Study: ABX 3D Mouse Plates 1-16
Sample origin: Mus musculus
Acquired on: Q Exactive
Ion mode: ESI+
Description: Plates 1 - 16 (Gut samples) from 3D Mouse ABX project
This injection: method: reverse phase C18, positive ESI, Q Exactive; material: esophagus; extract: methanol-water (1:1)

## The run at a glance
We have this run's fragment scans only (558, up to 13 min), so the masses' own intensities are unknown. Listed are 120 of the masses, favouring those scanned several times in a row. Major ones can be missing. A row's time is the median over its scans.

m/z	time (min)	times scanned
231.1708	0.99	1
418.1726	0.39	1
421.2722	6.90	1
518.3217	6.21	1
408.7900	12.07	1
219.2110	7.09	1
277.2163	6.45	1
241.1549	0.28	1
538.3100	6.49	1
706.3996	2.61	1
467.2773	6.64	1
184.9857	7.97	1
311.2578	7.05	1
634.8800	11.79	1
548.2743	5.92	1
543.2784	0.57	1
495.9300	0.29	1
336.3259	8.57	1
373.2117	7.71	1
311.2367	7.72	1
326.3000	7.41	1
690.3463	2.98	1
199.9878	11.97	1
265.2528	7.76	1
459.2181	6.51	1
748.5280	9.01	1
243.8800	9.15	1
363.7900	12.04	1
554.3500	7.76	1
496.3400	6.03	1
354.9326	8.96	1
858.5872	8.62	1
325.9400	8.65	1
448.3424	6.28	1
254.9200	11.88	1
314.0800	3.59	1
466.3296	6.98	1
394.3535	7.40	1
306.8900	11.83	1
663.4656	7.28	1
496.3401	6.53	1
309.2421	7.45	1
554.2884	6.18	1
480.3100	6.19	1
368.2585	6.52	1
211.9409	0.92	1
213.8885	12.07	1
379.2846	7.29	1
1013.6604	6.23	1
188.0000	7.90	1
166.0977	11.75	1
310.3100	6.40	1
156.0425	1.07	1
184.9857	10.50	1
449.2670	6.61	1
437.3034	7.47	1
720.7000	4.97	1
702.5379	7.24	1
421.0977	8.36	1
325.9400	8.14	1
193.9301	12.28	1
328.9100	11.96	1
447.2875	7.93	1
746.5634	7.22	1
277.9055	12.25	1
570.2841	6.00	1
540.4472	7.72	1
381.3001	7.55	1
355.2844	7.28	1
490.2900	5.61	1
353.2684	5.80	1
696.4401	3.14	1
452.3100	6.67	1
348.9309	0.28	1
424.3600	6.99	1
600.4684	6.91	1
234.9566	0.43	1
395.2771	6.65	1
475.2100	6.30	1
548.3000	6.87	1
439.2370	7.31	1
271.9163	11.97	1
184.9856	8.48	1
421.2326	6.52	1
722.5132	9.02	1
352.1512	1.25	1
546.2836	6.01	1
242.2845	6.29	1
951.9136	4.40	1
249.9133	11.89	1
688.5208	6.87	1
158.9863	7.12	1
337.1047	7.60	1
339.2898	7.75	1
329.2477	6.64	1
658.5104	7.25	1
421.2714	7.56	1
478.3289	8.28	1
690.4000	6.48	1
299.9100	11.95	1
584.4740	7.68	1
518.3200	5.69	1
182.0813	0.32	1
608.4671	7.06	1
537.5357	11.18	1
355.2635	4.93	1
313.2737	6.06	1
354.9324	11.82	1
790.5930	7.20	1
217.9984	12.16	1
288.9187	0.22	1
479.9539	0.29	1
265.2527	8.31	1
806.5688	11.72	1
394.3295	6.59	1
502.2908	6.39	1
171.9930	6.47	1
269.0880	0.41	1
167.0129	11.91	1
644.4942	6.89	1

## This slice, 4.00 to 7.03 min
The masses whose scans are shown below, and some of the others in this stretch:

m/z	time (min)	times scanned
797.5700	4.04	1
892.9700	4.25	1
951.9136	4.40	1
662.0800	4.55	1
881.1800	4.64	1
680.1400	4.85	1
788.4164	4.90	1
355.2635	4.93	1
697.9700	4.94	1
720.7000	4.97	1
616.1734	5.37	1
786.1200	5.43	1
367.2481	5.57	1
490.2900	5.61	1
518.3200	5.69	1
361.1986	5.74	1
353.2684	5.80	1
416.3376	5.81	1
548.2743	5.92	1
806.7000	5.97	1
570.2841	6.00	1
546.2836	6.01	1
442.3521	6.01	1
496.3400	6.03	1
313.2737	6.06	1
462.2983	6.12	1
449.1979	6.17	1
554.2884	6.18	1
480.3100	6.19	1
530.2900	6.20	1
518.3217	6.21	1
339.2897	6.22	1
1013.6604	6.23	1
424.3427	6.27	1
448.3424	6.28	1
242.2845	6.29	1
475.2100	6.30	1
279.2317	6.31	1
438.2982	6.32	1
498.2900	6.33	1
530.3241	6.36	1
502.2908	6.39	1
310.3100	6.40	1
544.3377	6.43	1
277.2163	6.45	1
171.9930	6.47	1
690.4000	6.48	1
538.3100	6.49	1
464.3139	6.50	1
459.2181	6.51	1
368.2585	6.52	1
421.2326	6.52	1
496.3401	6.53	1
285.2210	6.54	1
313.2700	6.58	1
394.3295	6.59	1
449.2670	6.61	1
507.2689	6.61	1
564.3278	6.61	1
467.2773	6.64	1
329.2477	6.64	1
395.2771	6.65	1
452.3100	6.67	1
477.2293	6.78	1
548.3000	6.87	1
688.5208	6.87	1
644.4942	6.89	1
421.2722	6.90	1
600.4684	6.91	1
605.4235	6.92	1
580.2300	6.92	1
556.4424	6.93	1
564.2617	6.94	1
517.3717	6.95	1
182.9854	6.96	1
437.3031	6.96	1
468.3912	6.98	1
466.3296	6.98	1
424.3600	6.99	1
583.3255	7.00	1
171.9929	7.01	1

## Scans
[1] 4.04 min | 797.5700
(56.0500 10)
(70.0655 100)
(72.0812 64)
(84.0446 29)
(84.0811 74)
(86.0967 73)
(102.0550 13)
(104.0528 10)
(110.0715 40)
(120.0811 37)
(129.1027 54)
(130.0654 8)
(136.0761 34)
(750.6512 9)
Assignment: By mass alone: 136.0761 C8H10NO+, 130.0654 C9H8N+, 129.1027 C6H13N2O+, 120.0811 C8H10N+, 110.0715 C5H8N3+, 102.0550 C4H8NO2+, 86.0967 C5H12N+, 84.0811 C5H10N+, 84.0446 C4H6NO+, 72.0812 C4H10N+, 70.0655 C4H8N+, 56.0500 C3H6N+. Formula: undetermined. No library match.

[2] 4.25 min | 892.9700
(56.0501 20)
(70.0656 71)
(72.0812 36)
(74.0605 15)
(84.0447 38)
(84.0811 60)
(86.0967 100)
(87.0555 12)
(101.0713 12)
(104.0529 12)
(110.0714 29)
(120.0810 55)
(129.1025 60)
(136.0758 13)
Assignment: By mass alone: 136.0758 C8H10NO+, 129.1025 C6H13N2O+, 120.0810 C8H10N+, 110.0714 C5H8N3+, 101.0713 C4H9N2O+, 87.0555 C3H7N2O+, 86.0967 C5H12N+, 84.0811 C5H10N+, 84.0447 C4H6NO+, 74.0605 C3H8NO+, 72.0812 C4H10N+, 70.0656 C4H8N+, 56.0501 C3H6N+. Formula: undetermined. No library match.

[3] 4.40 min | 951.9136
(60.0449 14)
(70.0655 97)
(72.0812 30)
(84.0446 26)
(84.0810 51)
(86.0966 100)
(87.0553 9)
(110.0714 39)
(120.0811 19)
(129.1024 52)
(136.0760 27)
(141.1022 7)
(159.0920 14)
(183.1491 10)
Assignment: By mass alone: 159.0920 C10H11N2+, 141.1022 C7H13N2O+, 136.0760 C8H10NO+, 129.1024 C6H13N2O+, 120.0811 C8H10N+, 110.0714 C5H8N3+, 87.0553 C3H7N2O+, 86.0966 C5H12N+, 84.0810 C5H10N+, 84.0446 C4H6NO+, 72.0812 C4H10N+, 70.0655 C4H8N+, 60.0449 C2H6NO+. Formula: undetermined. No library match.

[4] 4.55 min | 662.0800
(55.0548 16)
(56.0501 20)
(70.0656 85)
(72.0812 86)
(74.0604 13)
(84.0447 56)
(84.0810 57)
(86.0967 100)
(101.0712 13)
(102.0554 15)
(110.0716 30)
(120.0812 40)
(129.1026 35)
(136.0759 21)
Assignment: By mass alone: 136.0759 C8H10NO+, 129.1026 C6H13N2O+, 120.0812 C8H10N+, 110.0716 C5H8N3+, 102.0554 C4H8NO2+, 101.0712 C4H9N2O+, 86.0967 C5H12N+, 84.0810 C5H10N+, 84.0447 C4H6NO+, 74.0604 C3H8NO+, 72.0812 C4H10N+, 70.0656 C4H8N+, 56.0501 C3H6N+, 55.0548 C4H7+. Ranked ion formulas (unconfirmed): C19H24N3O23+, score 0.09. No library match.

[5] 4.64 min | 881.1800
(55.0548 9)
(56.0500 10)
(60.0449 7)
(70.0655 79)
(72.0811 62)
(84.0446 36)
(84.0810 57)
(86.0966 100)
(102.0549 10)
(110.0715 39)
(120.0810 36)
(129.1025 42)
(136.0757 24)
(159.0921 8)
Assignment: By mass alone: 159.0921 C10H11N2+, 136.0757 C8H10NO+, 129.1025 C6H13N2O+, 120.0810 C8H10N+, 110.0715 C5H8N3+, 102.0549 C4H8NO2+, 86.0966 C5H12N+, 84.0810 C5H10N+, 84.0446 C4H6NO+, 72.0811 C4H10N+, 70.0655 C4H8N+, 60.0449 C2H6NO+, 56.0500 C3H6N+, 55.0548 C4H7+. Formula: undetermined. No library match.

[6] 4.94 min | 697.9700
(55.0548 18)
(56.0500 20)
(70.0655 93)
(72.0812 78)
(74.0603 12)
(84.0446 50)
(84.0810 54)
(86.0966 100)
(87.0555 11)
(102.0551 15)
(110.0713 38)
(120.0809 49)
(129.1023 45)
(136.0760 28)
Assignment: By mass alone: 136.0760 C8H10NO+, 129.1023 C6H13N2O+, 120.0809 C8H10N+, 110.0713 C5H8N3+, 102.0551 C4H8NO2+, 87.0555 C3H7N2O+, 86.0966 C5H12N+, 84.0810 C5H10N+, 84.0446 C4H6NO+, 74.0603 C3H8NO+, 72.0812 C4H10N+, 70.0655 C4H8N+, 56.0500 C3H6N+, 55.0548 C4H7+. Formula: undetermined. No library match.

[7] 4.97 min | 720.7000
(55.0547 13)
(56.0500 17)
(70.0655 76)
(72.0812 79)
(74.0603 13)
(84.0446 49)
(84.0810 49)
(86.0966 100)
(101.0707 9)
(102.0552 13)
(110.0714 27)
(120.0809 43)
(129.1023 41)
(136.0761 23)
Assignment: By mass alone: 136.0761 C8H10NO+, 129.1023 C6H13N2O+, 120.0809 C8H10N+, 110.0714 C5H8N3+, 102.0552 C4H8NO2+, 101.0707 C4H9N2O+, 86.0966 C5H12N+, 84.0810 C5H10N+, 84.0446 C4H6NO+, 74.0603 C3H8NO+, 72.0812 C4H10N+, 70.0655 C4H8N+, 56.0500 C3H6N+, 55.0547 C4H7+. Ranked ion formulas (unconfirmed): C50H90NO+, score 0.19. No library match.

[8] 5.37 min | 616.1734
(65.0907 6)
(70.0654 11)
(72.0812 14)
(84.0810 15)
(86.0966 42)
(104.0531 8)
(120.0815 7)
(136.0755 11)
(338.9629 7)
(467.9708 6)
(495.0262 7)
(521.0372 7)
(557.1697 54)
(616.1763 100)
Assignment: By mass alone: 136.0755 C8H10NO+, 120.0815 C8H10N+, 86.0966 C5H12N+, 84.0810 C5H10N+, 72.0812 C4H10N+, 70.0654 C4H8N+. Formula: undetermined. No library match.

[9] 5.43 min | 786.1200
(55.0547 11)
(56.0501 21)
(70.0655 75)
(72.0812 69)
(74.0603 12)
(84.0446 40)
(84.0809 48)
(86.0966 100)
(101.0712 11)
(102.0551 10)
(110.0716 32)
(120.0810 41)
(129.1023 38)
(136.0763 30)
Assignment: By mass alone: 136.0763 C8H10NO+, 129.1023 C6H13N2O+, 120.0810 C8H10N+, 110.0716 C5H8N3+, 102.0551 C4H8NO2+, 101.0712 C4H9N2O+, 86.0966 C5H12N+, 84.0809 C5H10N+, 84.0446 C4H6NO+, 74.0603 C3H8NO+, 72.0812 C4H10N+, 70.0655 C4H8N+, 56.0501 C3H6N+, 55.0547 C4H7+. Formula: undetermined. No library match.

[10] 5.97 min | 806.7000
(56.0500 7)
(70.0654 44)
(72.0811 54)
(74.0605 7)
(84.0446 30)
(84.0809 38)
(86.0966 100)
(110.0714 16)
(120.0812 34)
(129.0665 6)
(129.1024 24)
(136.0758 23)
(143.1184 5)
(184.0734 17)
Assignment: By mass alone: 136.0758 C8H10NO+, 129.1024 C6H13N2O+, 129.0665 C5H9N2O2+, 120.0812 C8H10N+, 110.0714 C5H8N3+, 86.0966 C5H12N+, 84.0809 C5H10N+, 84.0446 C4H6NO+, 74.0605 C3H8NO+, 72.0811 C4H10N+, 70.0654 C4H8N+, 56.0500 C3H6N+. Formula: undetermined. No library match.

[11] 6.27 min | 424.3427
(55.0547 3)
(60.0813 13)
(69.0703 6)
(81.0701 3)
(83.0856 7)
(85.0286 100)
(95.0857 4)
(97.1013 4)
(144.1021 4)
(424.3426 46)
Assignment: Composition C25H46NO4+; not identified further. Likely class: Fatty Acyls.
Assigned peaks:
60.0813: C3H10N+
69.0703: C5H9+
83.0856: C6H11+
85.0286: C4H5O2+
424.3426: C25H46NO4+ (precursor)

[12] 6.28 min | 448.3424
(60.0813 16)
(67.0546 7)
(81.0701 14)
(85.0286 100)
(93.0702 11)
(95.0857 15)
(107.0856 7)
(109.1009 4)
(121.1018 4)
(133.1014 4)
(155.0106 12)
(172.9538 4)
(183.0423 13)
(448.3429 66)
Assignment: Tentative: CAR 20:4 (C27H45NO4, [M+H]+). Double-bond position and branching are not determined.
Assigned peaks:
60.0813: C3H10N+
67.0546: C5H7+
81.0701: C6H9+
85.0286: C4H5O2+
93.0702: C7H9+
95.0857: C7H11+
107.0856: C8H11+
109.1009: C8H13+
133.1014: C10H13+
448.3429: C27H46NO4+ (precursor)

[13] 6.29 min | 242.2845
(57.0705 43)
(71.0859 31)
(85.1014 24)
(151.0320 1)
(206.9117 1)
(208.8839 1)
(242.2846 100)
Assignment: Composition C16H36N+; not identified further. Likely class: Organonitrogen compounds.
Assigned peaks:
57.0705: C4H9+ (loss of C12H27N)
71.0859: C5H11+ (loss of C11H25N)
85.1014: C6H13+ (loss of C10H23N)
242.2846: C16H36N+ (precursor)

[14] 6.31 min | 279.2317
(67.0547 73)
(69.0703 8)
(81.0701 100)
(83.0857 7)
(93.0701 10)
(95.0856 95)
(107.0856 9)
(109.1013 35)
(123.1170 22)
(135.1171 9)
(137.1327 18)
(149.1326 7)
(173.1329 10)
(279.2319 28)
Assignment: Composition C18H31O2+; not identified further. Likely class: Fatty Acyls.
Assigned peaks:
67.0547: C5H7+
69.0703: C5H9+
81.0701: C6H9+ (loss of C12H22O2)
83.0857: C6H11+ (loss of C12H20O2)
93.0701: C7H9+ (loss of C11H22O2)
95.0856: C7H11+ (loss of C11H20O2)
107.0856: C8H11+ (loss of C10H20O2)
109.1013: C8H13+ (loss of C10H18O2)
123.1170: C9H15+ (loss of C9H16O2)
135.1171: C10H15+ (loss of C8H16O2)
137.1327: C10H17+ (loss of C8H14O2)
149.1326: C11H17+ (loss of C7H14O2)
279.2319: C18H31O2+ (precursor)

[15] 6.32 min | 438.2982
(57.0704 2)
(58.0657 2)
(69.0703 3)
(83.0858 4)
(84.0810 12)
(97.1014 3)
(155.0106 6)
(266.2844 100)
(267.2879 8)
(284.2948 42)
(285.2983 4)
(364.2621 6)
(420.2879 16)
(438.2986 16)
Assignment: Lipid LPE O-16:1 (C21H44NO6P, [M+H]+), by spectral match. The chain is known only by its carbons and double bonds.
Assigned peaks:
83.0858: C6H11+
84.0810: C5H10N+
97.1014: C7H13+
155.0106: C3H8O5P+
266.2844: C18H36N+ (loss of C3H9O6P)
284.2948: C18H38NO+ (loss of C3H7O5P)
364.2621: C18H39NO4P+ (loss of C3H6O2)
420.2879: C21H43NO5P+ (loss of H2O)
438.2986: C21H45NO6P+ (precursor)

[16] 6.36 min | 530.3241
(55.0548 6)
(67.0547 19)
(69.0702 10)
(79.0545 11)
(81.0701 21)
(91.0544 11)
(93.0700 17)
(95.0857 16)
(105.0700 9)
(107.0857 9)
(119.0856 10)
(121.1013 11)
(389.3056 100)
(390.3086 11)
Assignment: [M+H]+ of LPE 22:4, C27H48NO7P (rule-based lipid annotation).
Assigned peaks:
55.0548: C4H7+
67.0547: C5H7+
69.0702: C5H9+
79.0545: C6H7+
81.0701: C6H9+
91.0544: C7H7+
93.0700: C7H9+
95.0857: C7H11+
105.0700: C8H9+
107.0857: C8H11+
119.0856: C9H11+
121.1013: C9H13+
389.3056: C25H41O3+ (loss of C2H8NO4P)

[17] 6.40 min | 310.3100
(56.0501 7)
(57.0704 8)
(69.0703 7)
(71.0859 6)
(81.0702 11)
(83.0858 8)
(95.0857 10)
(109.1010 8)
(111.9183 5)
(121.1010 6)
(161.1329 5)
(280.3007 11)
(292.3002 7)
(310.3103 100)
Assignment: Tentative composition C20H40NO+.
Assigned peaks:
56.0501: C3H6N+
57.0704: C4H9+
69.0703: C5H9+
71.0859: C5H11+
81.0702: C6H9+
83.0858: C6H11+
95.0857: C7H11+
109.1010: C8H13+
121.1010: C9H13+
161.1329: C12H17+
280.3007: C19H38N+ (loss of CH2O)
292.3002: C20H38N+ (loss of H2O)
310.3103: C20H40NO+ (precursor)

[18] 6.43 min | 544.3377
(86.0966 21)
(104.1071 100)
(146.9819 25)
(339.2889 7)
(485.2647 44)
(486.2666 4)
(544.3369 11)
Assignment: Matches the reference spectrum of LPC 18:1: C26H52NO7P, ion [M+Na]+.
Assigned peaks:
86.0966: C5H12N+
104.1071: C5H14NO+
146.9819: C2H5NaO4P+
339.2889: C21H39O3+
485.2647: C23H43NaO7P+ (loss of C3H9N)
544.3369: C26H52NNaO7P+ (precursor)

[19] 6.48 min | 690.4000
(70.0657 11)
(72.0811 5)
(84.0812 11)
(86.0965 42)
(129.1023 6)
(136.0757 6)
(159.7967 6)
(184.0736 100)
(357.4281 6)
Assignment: By mass alone: 136.0757 C8H10NO+, 129.1023 C6H13N2O+, 86.0965 C5H12N+, 84.0812 C5H10N+, 72.0811 C4H10N+, 70.0657 C4H8N+. Ranked ion formulas (unconfirmed): C41H56NO8+, score 0.43. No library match.

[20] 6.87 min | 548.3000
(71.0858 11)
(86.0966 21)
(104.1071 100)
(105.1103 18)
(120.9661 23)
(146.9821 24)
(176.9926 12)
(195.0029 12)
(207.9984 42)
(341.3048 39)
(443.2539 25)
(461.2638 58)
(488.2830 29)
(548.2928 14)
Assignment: By mass alone: 104.1071 C5H14NO+, 86.0966 C5H12N+, 71.0858 C5H11+. Formula: undetermined. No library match.

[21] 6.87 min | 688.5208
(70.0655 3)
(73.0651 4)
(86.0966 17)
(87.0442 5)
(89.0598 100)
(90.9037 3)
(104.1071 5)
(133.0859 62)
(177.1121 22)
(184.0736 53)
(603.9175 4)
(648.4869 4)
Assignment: By mass alone: 133.0859 C6H13O3+, 104.1071 C5H14NO+, 89.0598 C4H9O2+, 86.0966 C5H12N+. Formula: undetermined. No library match.

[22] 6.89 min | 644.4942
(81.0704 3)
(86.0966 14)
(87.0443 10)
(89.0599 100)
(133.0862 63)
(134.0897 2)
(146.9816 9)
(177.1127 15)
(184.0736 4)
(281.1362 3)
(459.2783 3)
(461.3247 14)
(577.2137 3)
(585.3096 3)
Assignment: Likely formula C32H66O11 ([M+NH4]+, ion C32H70NO11+). Likely class: Organooxygen compounds.
Assigned peaks:
87.0443: C4H7O2+
89.0599: C4H9O2+
133.0862: C6H13O3+
177.1127: C8H17O4+
Structure candidates for C32H66O11 [M+NH4]+, most likely first:
0.37 CCCCCCCCCCCCOCCOCCOCCOCCOCCOCCOCCOCCOCCOCCO
0.06 CC(C)CC(C)CC(CC(C)C)OCCOCCOCCOCCOCCOCCOCCOCCOCCOCCO
0.04 CCCCCCCCCCC(C)OCCOCCOCCOCCOCCOCCOCCOCCOCCOCCO (in silico)
0.53 something else

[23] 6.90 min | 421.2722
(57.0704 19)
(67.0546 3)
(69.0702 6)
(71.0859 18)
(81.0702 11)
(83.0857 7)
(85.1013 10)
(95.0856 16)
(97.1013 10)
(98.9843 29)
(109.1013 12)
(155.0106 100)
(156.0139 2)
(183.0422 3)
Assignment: Tentative composition C21H42O6P+. Likely class: Glycerophospholipids.
Assigned peaks:
57.0704: C4H9+
69.0702: C5H9+
71.0859: C5H11+
81.0702: C6H9+
83.0857: C6H11+
85.1013: C6H13+
95.0856: C7H11+
97.1013: C7H13+
98.9843: H4O4P+
109.1013: C8H13+
155.0106: C3H8O5P+
Structure candidates for C21H41O6P [M+H]+, most likely first:
0.41 CPA(18:0/0:0), CCCCCCCCCCCCCCCCCC(=O)OCC1COP(=O)(O)O1
0.59 something else

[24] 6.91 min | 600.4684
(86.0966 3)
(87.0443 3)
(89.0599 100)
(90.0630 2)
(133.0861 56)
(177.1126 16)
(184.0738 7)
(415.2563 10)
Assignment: Likely Polidocanol, CCCCCCCCCCCCOCCOCCOCCOCCOCCOCCOCCOCCOCCO or a close isomer (C30H62O10, [M+NH4]+). Likely class: Organooxygen compounds.
Assigned peaks:
89.0599: C4H9O2+
133.0861: C6H13O3+
177.1126: C8H17O4+

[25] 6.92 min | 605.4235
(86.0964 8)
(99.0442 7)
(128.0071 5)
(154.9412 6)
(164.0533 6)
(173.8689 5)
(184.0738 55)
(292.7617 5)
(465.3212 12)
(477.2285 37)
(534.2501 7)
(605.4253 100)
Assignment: Elutes with scan 24, and together they fit one molecule, C30H62O10, as [M+NH4]+ there and [M+Na]+ here. From this scan alone: By mass alone: 99.0442 C5H7O2+, 86.0964 C5H12N+. Formula: undetermined. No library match.

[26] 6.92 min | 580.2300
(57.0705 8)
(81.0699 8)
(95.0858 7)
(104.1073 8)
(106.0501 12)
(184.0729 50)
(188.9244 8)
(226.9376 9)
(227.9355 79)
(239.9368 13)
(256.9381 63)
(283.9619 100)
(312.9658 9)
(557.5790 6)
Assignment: By mass alone: 106.0501 C3H8NO3+, 104.1073 C5H14NO+, 95.0858 C7H11+, 81.0699 C6H9+, 57.0705 C4H9+. Formula: undetermined. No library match.

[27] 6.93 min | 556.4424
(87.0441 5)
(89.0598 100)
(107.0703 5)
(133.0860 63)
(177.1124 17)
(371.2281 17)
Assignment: Likely Octaethylene glycol monododecyl ether, CCCCCCCCCCCCOCCOCCOCCOCCOCCOCCOCCOCCO or a close isomer (C28H58O9, [M+NH4]+). Likely class: Organooxygen compounds.
Assigned peaks:
87.0441: C4H7O2+
89.0598: C4H9O2+
107.0703: C4H11O3+
133.0860: C6H13O3+
177.1124: C8H17O4+
371.2281: C16H35O9+ (loss of C12H27N)

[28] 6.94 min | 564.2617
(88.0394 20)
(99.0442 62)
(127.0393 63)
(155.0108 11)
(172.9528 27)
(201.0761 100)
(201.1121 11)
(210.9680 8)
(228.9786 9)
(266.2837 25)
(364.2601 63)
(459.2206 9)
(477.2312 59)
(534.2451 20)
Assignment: By mass alone: 127.0393 C6H7O3+, 99.0442 C5H7O2+, 88.0394 C3H6NO2+. Formula: undetermined. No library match.

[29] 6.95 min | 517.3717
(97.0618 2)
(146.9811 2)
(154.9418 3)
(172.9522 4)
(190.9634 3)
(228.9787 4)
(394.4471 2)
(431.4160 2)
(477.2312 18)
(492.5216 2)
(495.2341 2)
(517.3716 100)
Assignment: Composition C26H54NaO8+; not identified further. Another ion of the same compound would help confirm this.

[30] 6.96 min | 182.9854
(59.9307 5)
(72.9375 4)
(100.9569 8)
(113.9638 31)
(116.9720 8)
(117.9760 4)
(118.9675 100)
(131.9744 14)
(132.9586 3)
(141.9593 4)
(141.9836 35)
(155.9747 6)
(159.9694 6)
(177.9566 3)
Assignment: Reads as inorganic or metal-containing ion.

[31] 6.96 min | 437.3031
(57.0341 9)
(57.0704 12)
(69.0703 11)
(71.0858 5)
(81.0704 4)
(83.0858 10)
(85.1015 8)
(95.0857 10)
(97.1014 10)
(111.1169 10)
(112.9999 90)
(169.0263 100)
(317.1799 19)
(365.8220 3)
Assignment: Likely formula C22H45O6P ([M+H]+, ion C22H46O6P+). This scan alone may not settle the call.
Assigned peaks:
57.0341: C3H5O+
57.0704: C4H9+
69.0703: C5H9+
71.0858: C5H11+
83.0858: C6H11+
85.1015: C6H13+
95.0857: C7H11+
97.1014: C7H13+
111.1169: C8H15+
112.9999: CH6O4P+
169.0263: C4H10O5P+
Structure candidates for C22H45O6P [M+H]+, most likely first:
0.13 CCCCCCCCC=CCCCCCCCCOCC(O)COP(=O)(O)OC (in silico)
0.87 something else

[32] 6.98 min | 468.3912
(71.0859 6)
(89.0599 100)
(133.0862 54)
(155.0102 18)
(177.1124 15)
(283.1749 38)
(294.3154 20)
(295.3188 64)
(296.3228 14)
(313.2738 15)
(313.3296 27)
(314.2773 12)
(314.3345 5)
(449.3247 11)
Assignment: Likely formula C24H50O7 ([M+NH4]+, ion C24H54NO7+). This scan alone may not settle the call.
Assigned peaks:
71.0859: C5H11+
283.1749: C12H27O7+ (loss of C12H27N)
Structure candidates for C24H50O7 [M+NH4]+, most likely first:
0.11 Hexaethylene glycol monododecyl ether, CCCCCCCCCCCCOCCOCCOCCOCCOCCOCCO
0.05 CCCCCCCC(CCCC)OCCOCCOCCOCCOCCOCCO
0.03 CCCCCCCCCCC(C)OCCOCCOCCOCCOCCOCCO (in silico)
0.81 something else

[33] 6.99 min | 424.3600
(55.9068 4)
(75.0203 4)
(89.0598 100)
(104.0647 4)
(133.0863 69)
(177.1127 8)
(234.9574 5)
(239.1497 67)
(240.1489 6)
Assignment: By mass alone: 133.0863 C6H13O3+, 89.0598 C4H9O2+. Formula: undetermined. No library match.

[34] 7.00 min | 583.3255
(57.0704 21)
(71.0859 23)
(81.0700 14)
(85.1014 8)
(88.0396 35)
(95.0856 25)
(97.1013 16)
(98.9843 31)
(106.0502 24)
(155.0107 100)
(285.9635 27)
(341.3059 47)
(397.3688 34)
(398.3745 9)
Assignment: Likely the lipid LPI 18:0 (C27H53O12P, [M+H-H2O]+).
Assigned peaks:
57.0704: C4H9+
71.0859: C5H11+
81.0700: C6H9+
85.1014: C6H13+
95.0856: C7H11+
97.1013: C7H13+
98.9843: H4O4P+
155.0107: C3H8O5P+
341.3059: C21H41O3+
397.3688: C25H49O3+ (loss of C2H3O8P)

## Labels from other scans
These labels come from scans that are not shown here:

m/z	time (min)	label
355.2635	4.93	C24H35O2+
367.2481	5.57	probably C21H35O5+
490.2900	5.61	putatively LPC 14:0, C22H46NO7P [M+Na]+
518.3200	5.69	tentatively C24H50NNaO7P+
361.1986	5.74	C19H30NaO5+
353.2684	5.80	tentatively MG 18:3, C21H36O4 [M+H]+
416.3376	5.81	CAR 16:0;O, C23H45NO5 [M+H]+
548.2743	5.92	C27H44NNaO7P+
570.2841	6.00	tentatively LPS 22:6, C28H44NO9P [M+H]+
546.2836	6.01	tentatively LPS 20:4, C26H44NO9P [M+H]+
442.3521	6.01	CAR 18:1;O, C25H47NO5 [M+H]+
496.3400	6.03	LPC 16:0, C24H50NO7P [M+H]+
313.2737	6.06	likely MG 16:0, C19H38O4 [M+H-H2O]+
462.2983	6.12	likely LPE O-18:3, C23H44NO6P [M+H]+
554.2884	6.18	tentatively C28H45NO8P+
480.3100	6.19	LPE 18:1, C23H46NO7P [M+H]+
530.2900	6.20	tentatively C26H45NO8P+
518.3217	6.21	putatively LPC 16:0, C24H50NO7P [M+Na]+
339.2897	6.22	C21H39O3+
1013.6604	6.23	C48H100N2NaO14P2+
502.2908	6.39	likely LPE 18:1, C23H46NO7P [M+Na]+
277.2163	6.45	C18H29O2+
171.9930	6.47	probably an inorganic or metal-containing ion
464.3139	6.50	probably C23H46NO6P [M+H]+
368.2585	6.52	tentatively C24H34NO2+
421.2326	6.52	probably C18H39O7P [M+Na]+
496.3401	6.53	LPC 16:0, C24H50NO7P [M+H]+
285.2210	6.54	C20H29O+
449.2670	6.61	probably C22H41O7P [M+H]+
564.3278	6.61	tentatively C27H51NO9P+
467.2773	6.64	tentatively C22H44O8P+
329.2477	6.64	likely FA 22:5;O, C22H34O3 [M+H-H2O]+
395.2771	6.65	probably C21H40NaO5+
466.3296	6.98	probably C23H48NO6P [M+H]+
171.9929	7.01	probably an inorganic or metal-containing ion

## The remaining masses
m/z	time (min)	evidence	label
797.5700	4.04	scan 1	unknown
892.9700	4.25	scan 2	unknown
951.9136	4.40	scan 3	unknown
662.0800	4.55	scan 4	unknown
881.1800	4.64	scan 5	unknown
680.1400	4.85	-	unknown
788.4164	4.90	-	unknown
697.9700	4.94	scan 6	unknown
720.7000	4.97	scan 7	unknown
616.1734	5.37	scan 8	unknown
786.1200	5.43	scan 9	unknown
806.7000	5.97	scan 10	unknown
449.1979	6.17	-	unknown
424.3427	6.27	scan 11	C25H46NO4+
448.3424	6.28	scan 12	tentatively CAR 20:4 or an isomer, C27H45NO4 [M+H]+
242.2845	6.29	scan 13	C16H36N+
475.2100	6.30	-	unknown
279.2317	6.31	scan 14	C18H31O2+
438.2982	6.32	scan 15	putatively LPE O-16:1, C21H44NO6P [M+H]+
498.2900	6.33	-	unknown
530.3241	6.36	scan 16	LPE 22:4, C27H48NO7P [M+H]+
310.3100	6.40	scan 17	tentatively C20H40NO+
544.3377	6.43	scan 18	putatively LPC 18:1, C26H52NO7P [M+Na]+
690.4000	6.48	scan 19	unknown
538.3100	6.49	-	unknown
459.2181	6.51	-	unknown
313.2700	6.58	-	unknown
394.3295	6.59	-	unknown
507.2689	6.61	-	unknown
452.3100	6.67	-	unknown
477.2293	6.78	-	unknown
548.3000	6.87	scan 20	unknown
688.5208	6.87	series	likely a PEG-type polymer or detergent, one of a series with steps of C2H4O
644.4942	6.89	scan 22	probably C32H66O11 [M+NH4]+, in a PEG-type series, so probably a contaminant
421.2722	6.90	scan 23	tentatively C21H42O6P+
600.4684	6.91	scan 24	likely Polidocanol or an isomer, C30H62O10 [M+NH4]+, usually a lab contaminant
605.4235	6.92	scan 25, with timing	probably [M+Na]+ of the molecule that gives 600.4684 (likely Polidocanol or an isomer), usually a lab contaminant
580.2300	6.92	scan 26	unknown
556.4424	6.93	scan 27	likely Octaethylene glycol monododecyl ether or an isomer, C28H58O9 [M+NH4]+, usually a lab contaminant
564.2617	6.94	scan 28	unknown
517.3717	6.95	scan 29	probably C26H54NaO8+
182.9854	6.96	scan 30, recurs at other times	probably an inorganic or metal-containing ion (perhaps background, or a peak's tail)
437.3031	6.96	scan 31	probably C22H45O6P [M+H]+
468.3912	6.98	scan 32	probably C24H50O7 [M+NH4]+, in a PEG-type series, so probably a contaminant
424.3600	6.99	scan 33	unknown
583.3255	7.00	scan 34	likely LPI 18:0, C27H53O12P [M+H-H2O]+

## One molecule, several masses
- At 6.91 min, 2 masses probably come from one molecule, likely Polidocanol or an isomer (C30H62O10), usually a lab contaminant: 600.4684 [M+NH4]+ and 605.4235 [M+Na]+.